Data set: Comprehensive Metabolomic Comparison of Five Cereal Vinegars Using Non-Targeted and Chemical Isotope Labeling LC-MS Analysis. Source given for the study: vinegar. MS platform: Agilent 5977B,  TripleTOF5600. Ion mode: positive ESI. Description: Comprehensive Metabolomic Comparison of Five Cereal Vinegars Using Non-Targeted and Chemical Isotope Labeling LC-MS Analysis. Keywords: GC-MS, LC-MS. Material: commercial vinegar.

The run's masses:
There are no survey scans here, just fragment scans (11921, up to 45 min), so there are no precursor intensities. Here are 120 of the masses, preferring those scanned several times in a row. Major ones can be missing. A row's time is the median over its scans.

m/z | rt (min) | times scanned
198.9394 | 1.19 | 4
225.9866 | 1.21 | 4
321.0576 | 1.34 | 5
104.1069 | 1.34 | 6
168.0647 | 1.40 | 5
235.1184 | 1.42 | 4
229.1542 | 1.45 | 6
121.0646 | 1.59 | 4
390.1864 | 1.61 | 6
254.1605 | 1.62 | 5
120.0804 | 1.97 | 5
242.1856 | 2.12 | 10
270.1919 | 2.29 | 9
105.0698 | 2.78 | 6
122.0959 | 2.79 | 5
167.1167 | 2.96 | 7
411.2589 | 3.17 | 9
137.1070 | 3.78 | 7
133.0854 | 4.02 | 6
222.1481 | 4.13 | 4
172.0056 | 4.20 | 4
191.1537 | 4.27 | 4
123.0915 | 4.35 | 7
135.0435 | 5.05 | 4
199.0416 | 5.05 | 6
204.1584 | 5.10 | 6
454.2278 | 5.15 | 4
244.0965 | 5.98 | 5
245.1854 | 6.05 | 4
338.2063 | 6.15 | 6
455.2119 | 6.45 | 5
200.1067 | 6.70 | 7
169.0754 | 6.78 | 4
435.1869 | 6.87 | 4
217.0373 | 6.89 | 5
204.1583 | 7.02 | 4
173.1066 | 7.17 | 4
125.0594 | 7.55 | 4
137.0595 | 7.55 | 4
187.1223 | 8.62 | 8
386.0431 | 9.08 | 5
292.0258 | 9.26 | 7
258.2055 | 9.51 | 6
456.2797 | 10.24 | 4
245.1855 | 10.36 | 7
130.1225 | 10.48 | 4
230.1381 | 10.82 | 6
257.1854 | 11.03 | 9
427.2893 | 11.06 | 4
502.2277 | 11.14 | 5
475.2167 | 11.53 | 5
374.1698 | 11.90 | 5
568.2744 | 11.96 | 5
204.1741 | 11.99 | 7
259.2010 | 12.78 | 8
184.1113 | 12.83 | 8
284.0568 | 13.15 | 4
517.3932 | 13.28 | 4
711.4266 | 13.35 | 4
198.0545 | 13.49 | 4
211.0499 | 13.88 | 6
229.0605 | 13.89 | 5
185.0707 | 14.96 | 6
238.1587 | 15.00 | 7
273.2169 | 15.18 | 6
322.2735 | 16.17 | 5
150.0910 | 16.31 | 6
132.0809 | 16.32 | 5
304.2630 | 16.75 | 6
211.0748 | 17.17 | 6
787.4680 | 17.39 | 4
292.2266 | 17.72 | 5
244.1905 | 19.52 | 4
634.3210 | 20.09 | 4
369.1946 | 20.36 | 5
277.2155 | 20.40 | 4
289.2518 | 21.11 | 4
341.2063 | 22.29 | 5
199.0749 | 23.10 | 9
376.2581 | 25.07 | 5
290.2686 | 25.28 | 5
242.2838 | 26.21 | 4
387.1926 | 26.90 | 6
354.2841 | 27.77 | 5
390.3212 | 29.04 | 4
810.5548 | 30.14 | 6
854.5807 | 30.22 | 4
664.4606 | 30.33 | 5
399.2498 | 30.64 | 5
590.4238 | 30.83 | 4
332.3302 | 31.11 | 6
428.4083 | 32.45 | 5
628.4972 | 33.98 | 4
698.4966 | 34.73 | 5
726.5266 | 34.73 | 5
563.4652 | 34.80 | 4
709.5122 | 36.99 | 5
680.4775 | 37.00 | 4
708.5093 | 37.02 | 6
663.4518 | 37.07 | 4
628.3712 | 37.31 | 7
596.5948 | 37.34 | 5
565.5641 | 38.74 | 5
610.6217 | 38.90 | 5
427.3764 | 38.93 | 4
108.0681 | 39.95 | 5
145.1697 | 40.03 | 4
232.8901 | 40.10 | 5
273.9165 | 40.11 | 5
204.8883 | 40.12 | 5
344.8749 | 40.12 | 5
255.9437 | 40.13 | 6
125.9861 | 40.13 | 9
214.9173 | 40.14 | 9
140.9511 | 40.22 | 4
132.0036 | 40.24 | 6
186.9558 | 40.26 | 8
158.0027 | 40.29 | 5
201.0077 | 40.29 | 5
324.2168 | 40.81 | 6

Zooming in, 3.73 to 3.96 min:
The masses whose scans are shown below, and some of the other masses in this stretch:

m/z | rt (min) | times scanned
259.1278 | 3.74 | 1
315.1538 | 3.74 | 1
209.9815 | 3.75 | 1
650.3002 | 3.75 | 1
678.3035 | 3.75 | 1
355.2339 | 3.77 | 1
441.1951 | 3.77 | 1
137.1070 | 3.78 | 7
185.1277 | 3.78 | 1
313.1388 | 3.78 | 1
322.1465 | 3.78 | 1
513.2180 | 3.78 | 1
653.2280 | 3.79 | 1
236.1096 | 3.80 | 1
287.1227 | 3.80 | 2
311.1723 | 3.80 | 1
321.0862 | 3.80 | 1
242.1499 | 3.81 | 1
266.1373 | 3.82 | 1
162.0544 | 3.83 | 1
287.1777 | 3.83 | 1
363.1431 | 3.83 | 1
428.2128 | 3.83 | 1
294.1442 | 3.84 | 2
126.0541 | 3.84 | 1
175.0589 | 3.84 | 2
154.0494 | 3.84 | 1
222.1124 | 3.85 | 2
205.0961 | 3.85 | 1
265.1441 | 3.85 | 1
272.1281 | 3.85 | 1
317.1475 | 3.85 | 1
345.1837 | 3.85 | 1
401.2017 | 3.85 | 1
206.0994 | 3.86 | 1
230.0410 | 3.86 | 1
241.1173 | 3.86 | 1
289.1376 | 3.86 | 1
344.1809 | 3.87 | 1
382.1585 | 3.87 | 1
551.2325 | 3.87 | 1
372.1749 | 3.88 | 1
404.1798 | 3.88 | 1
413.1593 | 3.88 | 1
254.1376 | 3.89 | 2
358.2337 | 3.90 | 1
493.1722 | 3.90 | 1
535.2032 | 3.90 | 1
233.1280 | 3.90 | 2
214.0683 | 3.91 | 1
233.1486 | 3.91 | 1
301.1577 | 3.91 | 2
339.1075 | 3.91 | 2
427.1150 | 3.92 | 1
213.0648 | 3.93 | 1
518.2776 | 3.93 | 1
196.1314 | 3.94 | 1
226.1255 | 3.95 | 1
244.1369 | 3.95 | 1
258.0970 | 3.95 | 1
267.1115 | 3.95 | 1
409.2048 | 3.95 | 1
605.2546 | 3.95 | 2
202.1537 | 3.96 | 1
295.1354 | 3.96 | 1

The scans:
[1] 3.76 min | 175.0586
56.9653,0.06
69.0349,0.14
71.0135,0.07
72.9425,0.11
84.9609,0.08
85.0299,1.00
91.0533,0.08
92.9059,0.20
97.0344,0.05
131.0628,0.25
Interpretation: Best ion formula, uncertain: C7H11O5+. This spectrum alone may not be enough to confirm it.

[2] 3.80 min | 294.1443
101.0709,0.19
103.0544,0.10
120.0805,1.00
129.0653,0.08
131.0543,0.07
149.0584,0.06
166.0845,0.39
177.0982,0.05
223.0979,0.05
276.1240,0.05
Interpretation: [M+H]+ of C14H19N3O4; probably Ala-Gly-Phe, CC(N)C(=O)NCC(=O)NC(Cc1ccccc1)C(=O)O or a near isomer. Estimated probability 0.72. Class: Polypeptides.
Annotated peaks: 223.0979 C12H15O4+ | 129.0653 C5H9N2O2+ | 120.0805 C8H10N+ | 103.0544 C8H7+ | 101.0709 C4H9N2O+

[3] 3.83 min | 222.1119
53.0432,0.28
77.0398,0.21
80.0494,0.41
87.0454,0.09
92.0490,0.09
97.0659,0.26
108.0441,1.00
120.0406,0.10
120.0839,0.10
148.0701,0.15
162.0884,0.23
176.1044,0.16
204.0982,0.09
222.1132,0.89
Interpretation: Ion C12H16NO3+, likely [M+H]+ of C12H15NO3; structure open. Estimated probability 0.83.
Annotated peaks: 222.1132 precursor | 108.0441 C6H6NO+ | 97.0659 C6H9O+ | 92.0490 C6H6N+ | 80.0494 C5H6N+

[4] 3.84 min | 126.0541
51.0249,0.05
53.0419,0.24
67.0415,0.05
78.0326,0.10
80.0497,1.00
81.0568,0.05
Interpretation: Ion C6H8NO2+, likely [M+H]+ of C6H7NO2; structure open. Estimated probability 0.85.
Annotated peaks: 80.0497 C5H6N+

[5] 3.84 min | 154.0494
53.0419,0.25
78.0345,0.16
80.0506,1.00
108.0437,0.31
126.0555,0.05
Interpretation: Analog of Isonicotinic acid (O=C(O)c1ccncc1); mass difference +30.0106, +CH2O. Formula C7H7NO3, [M+H]+. The scaffold is a hypothesis.
Annotated peaks: 126.0555 C6H8NO2+ | 108.0437 C6H6NO+ | 80.0506 C5H6N+ | 78.0345 C5H4N+

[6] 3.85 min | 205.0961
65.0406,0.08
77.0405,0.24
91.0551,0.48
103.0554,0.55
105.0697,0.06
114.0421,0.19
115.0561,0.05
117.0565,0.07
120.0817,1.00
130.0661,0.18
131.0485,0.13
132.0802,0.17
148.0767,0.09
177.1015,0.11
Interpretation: Ion formula C11H13N2O2+; adduct and structure open. Estimated probability 0.96.
Annotated peaks: 177.1015 C10H13N2O+ | 148.0767 C9H10NO+ | 132.0802 C9H10N+ | 131.0485 C9H7O+ | 130.0661 C9H8N+ | 120.0817 C8H10N+ | 105.0697 C8H9+ | 103.0554 C8H7+ | 91.0551 C7H7+

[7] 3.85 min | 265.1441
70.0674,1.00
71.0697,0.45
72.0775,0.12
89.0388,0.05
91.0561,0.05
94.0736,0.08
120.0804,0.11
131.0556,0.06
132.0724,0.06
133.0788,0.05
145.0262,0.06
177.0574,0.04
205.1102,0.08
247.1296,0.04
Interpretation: Small ions: 89.0388 C7H5+.

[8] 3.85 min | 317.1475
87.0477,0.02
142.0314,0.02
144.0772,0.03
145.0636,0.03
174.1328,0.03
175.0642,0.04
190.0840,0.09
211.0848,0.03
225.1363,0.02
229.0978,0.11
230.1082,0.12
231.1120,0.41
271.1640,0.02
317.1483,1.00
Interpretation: Best ion formula, uncertain: C15H22N2NaO4+. This spectrum alone may not be enough to confirm it. Estimated probability 0.62.
Annotated peaks: 317.1483 precursor | 229.0978 C13H13N2O2+ | 225.1363 C13H18N2Na+ | 211.0848 C11H12N2NaO+ | 190.0840 C9H13NNaO2+ | 145.0636 C8H10NaO+

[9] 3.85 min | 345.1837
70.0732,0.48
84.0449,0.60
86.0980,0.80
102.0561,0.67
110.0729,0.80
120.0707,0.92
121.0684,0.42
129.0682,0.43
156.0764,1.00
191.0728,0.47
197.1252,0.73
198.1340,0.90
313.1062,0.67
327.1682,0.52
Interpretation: Best ion formula, uncertain: C15H26N3O6+. What was isolated is the M+1 isotope of that ion.

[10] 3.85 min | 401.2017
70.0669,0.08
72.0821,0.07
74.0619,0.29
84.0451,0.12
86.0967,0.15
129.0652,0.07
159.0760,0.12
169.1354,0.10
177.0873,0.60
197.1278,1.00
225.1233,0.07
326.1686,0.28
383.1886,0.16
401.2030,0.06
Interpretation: Ion C17H29N4O7+, likely [M+H]+ of C17H28N4O7; structure open. Estimated probability 0.86. Class: Polypeptides.
Annotated peaks: 401.2030 precursor | 225.1233 C11H17N2O3+ | 197.1278 C10H17N2O2+ | 177.0873 C6H13N2O4+ | 159.0760 C6H11N2O3+ | 129.0652 C5H9N2O2+ | 86.0967 C5H12N+ | 84.0451 C4H6NO+

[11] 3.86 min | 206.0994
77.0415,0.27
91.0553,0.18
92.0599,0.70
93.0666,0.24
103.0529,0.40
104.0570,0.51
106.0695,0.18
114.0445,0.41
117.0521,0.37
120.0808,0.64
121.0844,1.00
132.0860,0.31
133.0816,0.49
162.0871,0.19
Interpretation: Ion formula C11H13N2O2+; adduct and structure open. What was isolated is the M+1 isotope of that ion.

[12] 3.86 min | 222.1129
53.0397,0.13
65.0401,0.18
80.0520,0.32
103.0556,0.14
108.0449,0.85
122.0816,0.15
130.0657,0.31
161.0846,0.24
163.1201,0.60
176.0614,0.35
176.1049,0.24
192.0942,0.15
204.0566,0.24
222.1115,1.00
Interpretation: Best ion formula, uncertain: C12H16NO3+.

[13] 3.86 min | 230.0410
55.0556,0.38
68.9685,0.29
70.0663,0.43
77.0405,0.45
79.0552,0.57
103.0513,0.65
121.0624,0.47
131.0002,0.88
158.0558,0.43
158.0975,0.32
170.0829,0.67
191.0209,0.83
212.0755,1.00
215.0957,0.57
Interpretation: Best ion formula, uncertain: C10H9NNaO4+. This ion alone may not settle the call.

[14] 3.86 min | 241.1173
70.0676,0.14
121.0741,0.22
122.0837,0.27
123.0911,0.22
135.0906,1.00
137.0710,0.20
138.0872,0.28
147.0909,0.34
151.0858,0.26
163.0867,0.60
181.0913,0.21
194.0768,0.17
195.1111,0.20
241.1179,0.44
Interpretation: Small ions: 123.0911 C7H11N2+.

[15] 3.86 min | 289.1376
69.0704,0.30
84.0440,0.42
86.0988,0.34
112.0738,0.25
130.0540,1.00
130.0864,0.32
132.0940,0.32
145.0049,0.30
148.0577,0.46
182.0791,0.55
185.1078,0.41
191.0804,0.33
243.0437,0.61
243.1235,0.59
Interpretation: Small ions: 84.0440 C4H6NO+, 69.0704 C5H9+.

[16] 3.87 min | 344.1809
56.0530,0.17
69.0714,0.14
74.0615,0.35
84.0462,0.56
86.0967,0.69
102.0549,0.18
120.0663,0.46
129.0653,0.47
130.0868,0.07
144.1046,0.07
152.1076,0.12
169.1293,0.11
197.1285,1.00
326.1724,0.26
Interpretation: Ion formula C15H26N3O6+; adduct and structure open. Estimated probability 1.00.
Annotated peaks: 326.1724 C15H24N3O5+ | 197.1285 C10H17N2O2+ | 152.1076 C9H14NO+ | 130.0868 C6H12NO2+ | 129.0653 C5H9N2O2+ | 120.0663 C4H10NO3+ | 102.0549 C4H8NO2+ | 86.0967 C5H12N+

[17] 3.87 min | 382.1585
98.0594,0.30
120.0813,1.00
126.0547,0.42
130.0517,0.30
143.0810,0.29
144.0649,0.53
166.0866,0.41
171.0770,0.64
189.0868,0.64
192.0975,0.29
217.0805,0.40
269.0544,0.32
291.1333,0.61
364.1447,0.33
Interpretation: Ranked ion formulas (unconfirmed): C17H24N3O7+ 0.57. Top candidate: [M+H]+ of C17H23N3O7. If C17H24N3O7+: fragment formulas: 291.1333 C15H19N2O4+, 269.0544 C14H9N2O4+, 217.0805 C8H13N2O5+, 192.0975 C6H14N3O4+, 189.0868 C7H13N2O4+, 171.0770 C7H11N2O3+, 166.0866 C9H12NO2+, 144.0649 C6H10NO3+, 143.0810 C6H11N2O2+, 126.0547 C6H8NO2+, 120.0813 C8H10N+, 98.0594 C5H8NO+.

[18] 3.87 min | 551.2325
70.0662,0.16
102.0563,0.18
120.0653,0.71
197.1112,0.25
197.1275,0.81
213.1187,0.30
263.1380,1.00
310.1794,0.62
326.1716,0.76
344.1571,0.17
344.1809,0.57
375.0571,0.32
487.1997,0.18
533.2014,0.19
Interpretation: Small ions: 120.0653 C4H10NO3+, 70.0662 C4H8N+.

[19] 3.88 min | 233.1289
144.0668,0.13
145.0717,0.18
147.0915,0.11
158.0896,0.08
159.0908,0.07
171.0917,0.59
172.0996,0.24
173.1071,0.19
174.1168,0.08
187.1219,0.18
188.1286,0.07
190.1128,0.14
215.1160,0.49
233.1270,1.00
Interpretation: [M+H]+ of C13H16N2O2; best candidate, uncertain: Pirmagrel, O=C(O)CCCCCc1cccc2cncn12. Estimated probability 0.56.
Structure candidates for C13H16N2O2 [M+H]+, most likely first: Pirmagrel, O=C(O)CCCCCc1cccc2cncn12: 0.56 | not listed: 0.44
Annotated peaks: 233.1270 precursor | 187.1219 C12H15N2+ | 173.1071 C11H13N2+ | 172.0996 C11H12N2+• | 171.0917 C11H11N2+ | 159.0908 C10H11N2+ | 147.0915 C9H11N2+

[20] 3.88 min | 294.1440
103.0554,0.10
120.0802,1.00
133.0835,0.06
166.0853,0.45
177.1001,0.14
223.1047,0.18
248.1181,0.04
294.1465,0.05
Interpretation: [M+H]+ of C14H19N3O4; probably Ala-Gly-Phe, CC(N)C(=O)NCC(=O)NC(Cc1ccccc1)C(=O)O or a near isomer. Estimated probability 0.73.
Annotated peaks: 294.1465 precursor | 166.0853 C9H12NO2+ | 120.0802 C8H10N+ | 103.0554 C8H7+

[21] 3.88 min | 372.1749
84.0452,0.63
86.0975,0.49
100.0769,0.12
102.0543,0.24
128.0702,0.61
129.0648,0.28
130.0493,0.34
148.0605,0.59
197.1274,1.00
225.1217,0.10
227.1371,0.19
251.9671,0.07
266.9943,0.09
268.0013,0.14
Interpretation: Ion C16H26N3O7+, likely [M+H]+ of C16H25N3O7; structure open. Estimated probability 0.85.
Annotated peaks: 197.1274 C10H17N2O2+ | 148.0605 C5H10NO4+ | 130.0493 C5H8NO3+ | 128.0702 C6H10NO2+ | 102.0543 C4H8NO2+ | 100.0769 C5H10NO+ | 86.0975 C5H12N+ | 84.0452 C4H6NO+

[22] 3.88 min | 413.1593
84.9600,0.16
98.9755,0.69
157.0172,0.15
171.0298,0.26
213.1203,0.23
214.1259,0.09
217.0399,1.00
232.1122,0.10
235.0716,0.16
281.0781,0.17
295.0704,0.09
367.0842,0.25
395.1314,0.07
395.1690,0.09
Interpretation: Unknown.

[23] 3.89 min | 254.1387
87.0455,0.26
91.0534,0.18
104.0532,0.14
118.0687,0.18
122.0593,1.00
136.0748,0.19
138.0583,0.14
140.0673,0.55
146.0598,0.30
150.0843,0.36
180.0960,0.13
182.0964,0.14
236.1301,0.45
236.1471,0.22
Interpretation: Losses from the precursor: H2O to 236.1301.

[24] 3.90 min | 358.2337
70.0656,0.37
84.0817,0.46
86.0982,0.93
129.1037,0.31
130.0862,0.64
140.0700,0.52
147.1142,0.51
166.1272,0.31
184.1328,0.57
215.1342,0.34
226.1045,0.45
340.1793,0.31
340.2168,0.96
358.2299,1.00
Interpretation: Small ions: 84.0817 C5H10N+, 70.0656 C4H8N+.

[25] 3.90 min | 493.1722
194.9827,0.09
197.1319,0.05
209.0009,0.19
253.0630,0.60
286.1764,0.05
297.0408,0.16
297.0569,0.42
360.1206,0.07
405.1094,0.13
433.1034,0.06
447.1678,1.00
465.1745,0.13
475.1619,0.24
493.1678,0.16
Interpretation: Losses from the precursor: H2O to 475.1619, CH2O2 to 447.1678.

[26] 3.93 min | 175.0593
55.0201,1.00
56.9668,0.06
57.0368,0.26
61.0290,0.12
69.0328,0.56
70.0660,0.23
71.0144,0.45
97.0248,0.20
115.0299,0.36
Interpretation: Small ions: 70.0660 C4H8N+, 61.0290 C2H5O2+.

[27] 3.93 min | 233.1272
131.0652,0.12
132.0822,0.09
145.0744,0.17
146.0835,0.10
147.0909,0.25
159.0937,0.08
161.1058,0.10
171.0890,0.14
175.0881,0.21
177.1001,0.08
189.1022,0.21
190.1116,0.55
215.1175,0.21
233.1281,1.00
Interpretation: Best ion formula, uncertain: C13H17N2O2+. This scan alone may not settle the call.

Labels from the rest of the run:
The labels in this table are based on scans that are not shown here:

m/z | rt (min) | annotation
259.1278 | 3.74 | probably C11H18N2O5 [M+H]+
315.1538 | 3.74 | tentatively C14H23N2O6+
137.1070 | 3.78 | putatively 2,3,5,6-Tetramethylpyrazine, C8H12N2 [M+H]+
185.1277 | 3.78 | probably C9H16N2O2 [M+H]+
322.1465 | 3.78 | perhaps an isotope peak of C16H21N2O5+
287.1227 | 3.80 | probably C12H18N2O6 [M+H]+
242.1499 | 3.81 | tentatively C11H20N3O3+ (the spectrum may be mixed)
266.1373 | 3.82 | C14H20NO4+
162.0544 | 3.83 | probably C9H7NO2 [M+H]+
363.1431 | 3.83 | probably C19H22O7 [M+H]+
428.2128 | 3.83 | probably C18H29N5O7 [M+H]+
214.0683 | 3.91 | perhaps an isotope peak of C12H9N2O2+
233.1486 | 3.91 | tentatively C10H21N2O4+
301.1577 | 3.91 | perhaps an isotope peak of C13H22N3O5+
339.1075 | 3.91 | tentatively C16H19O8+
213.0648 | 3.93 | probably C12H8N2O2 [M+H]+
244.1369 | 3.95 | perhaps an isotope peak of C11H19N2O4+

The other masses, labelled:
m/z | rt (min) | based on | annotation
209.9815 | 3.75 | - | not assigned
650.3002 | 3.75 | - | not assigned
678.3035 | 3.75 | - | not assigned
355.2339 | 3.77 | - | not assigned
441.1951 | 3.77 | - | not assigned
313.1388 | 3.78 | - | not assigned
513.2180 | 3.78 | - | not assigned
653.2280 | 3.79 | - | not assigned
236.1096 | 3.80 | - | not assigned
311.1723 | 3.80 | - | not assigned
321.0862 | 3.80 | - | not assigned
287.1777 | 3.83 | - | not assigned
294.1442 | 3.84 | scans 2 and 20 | likely Ala-Gly-Phe or an isomer, C14H19N3O4 [M+H]+
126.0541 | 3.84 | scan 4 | probably C6H7NO2 [M+H]+
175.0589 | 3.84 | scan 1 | tentatively C7H11O5+
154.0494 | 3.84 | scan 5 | probably C7H7NO3 [M+H]+
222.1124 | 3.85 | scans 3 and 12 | probably C12H15NO3 [M+H]+
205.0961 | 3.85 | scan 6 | C11H13N2O2+
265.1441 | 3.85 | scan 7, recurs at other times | not assigned (perhaps background, or a peak's tail)
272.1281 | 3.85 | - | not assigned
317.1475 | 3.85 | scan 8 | tentatively C15H22N2NaO4+
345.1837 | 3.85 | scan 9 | perhaps an isotope peak of C15H26N3O6+
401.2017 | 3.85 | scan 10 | probably C17H28N4O7 [M+H]+
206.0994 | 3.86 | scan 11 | perhaps an isotope peak of C11H13N2O2+
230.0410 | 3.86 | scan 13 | tentatively C10H9NNaO4+
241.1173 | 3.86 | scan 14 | not assigned
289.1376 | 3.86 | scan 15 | not assigned
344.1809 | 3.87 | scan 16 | C15H26N3O6+
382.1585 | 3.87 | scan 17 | not assigned
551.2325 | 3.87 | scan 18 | not assigned
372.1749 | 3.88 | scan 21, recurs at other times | probably C16H25N3O7 [M+H]+ (perhaps background, or a peak's tail)
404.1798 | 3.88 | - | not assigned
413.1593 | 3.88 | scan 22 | not assigned
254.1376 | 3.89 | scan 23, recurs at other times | not assigned (perhaps background, or a peak's tail)
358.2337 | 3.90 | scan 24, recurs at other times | not assigned (perhaps background, or a peak's tail)
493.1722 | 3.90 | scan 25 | not assigned
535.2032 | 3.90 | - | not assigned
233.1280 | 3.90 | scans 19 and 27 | tentatively Pirmagrel, C13H16N2O2 [M+H]+
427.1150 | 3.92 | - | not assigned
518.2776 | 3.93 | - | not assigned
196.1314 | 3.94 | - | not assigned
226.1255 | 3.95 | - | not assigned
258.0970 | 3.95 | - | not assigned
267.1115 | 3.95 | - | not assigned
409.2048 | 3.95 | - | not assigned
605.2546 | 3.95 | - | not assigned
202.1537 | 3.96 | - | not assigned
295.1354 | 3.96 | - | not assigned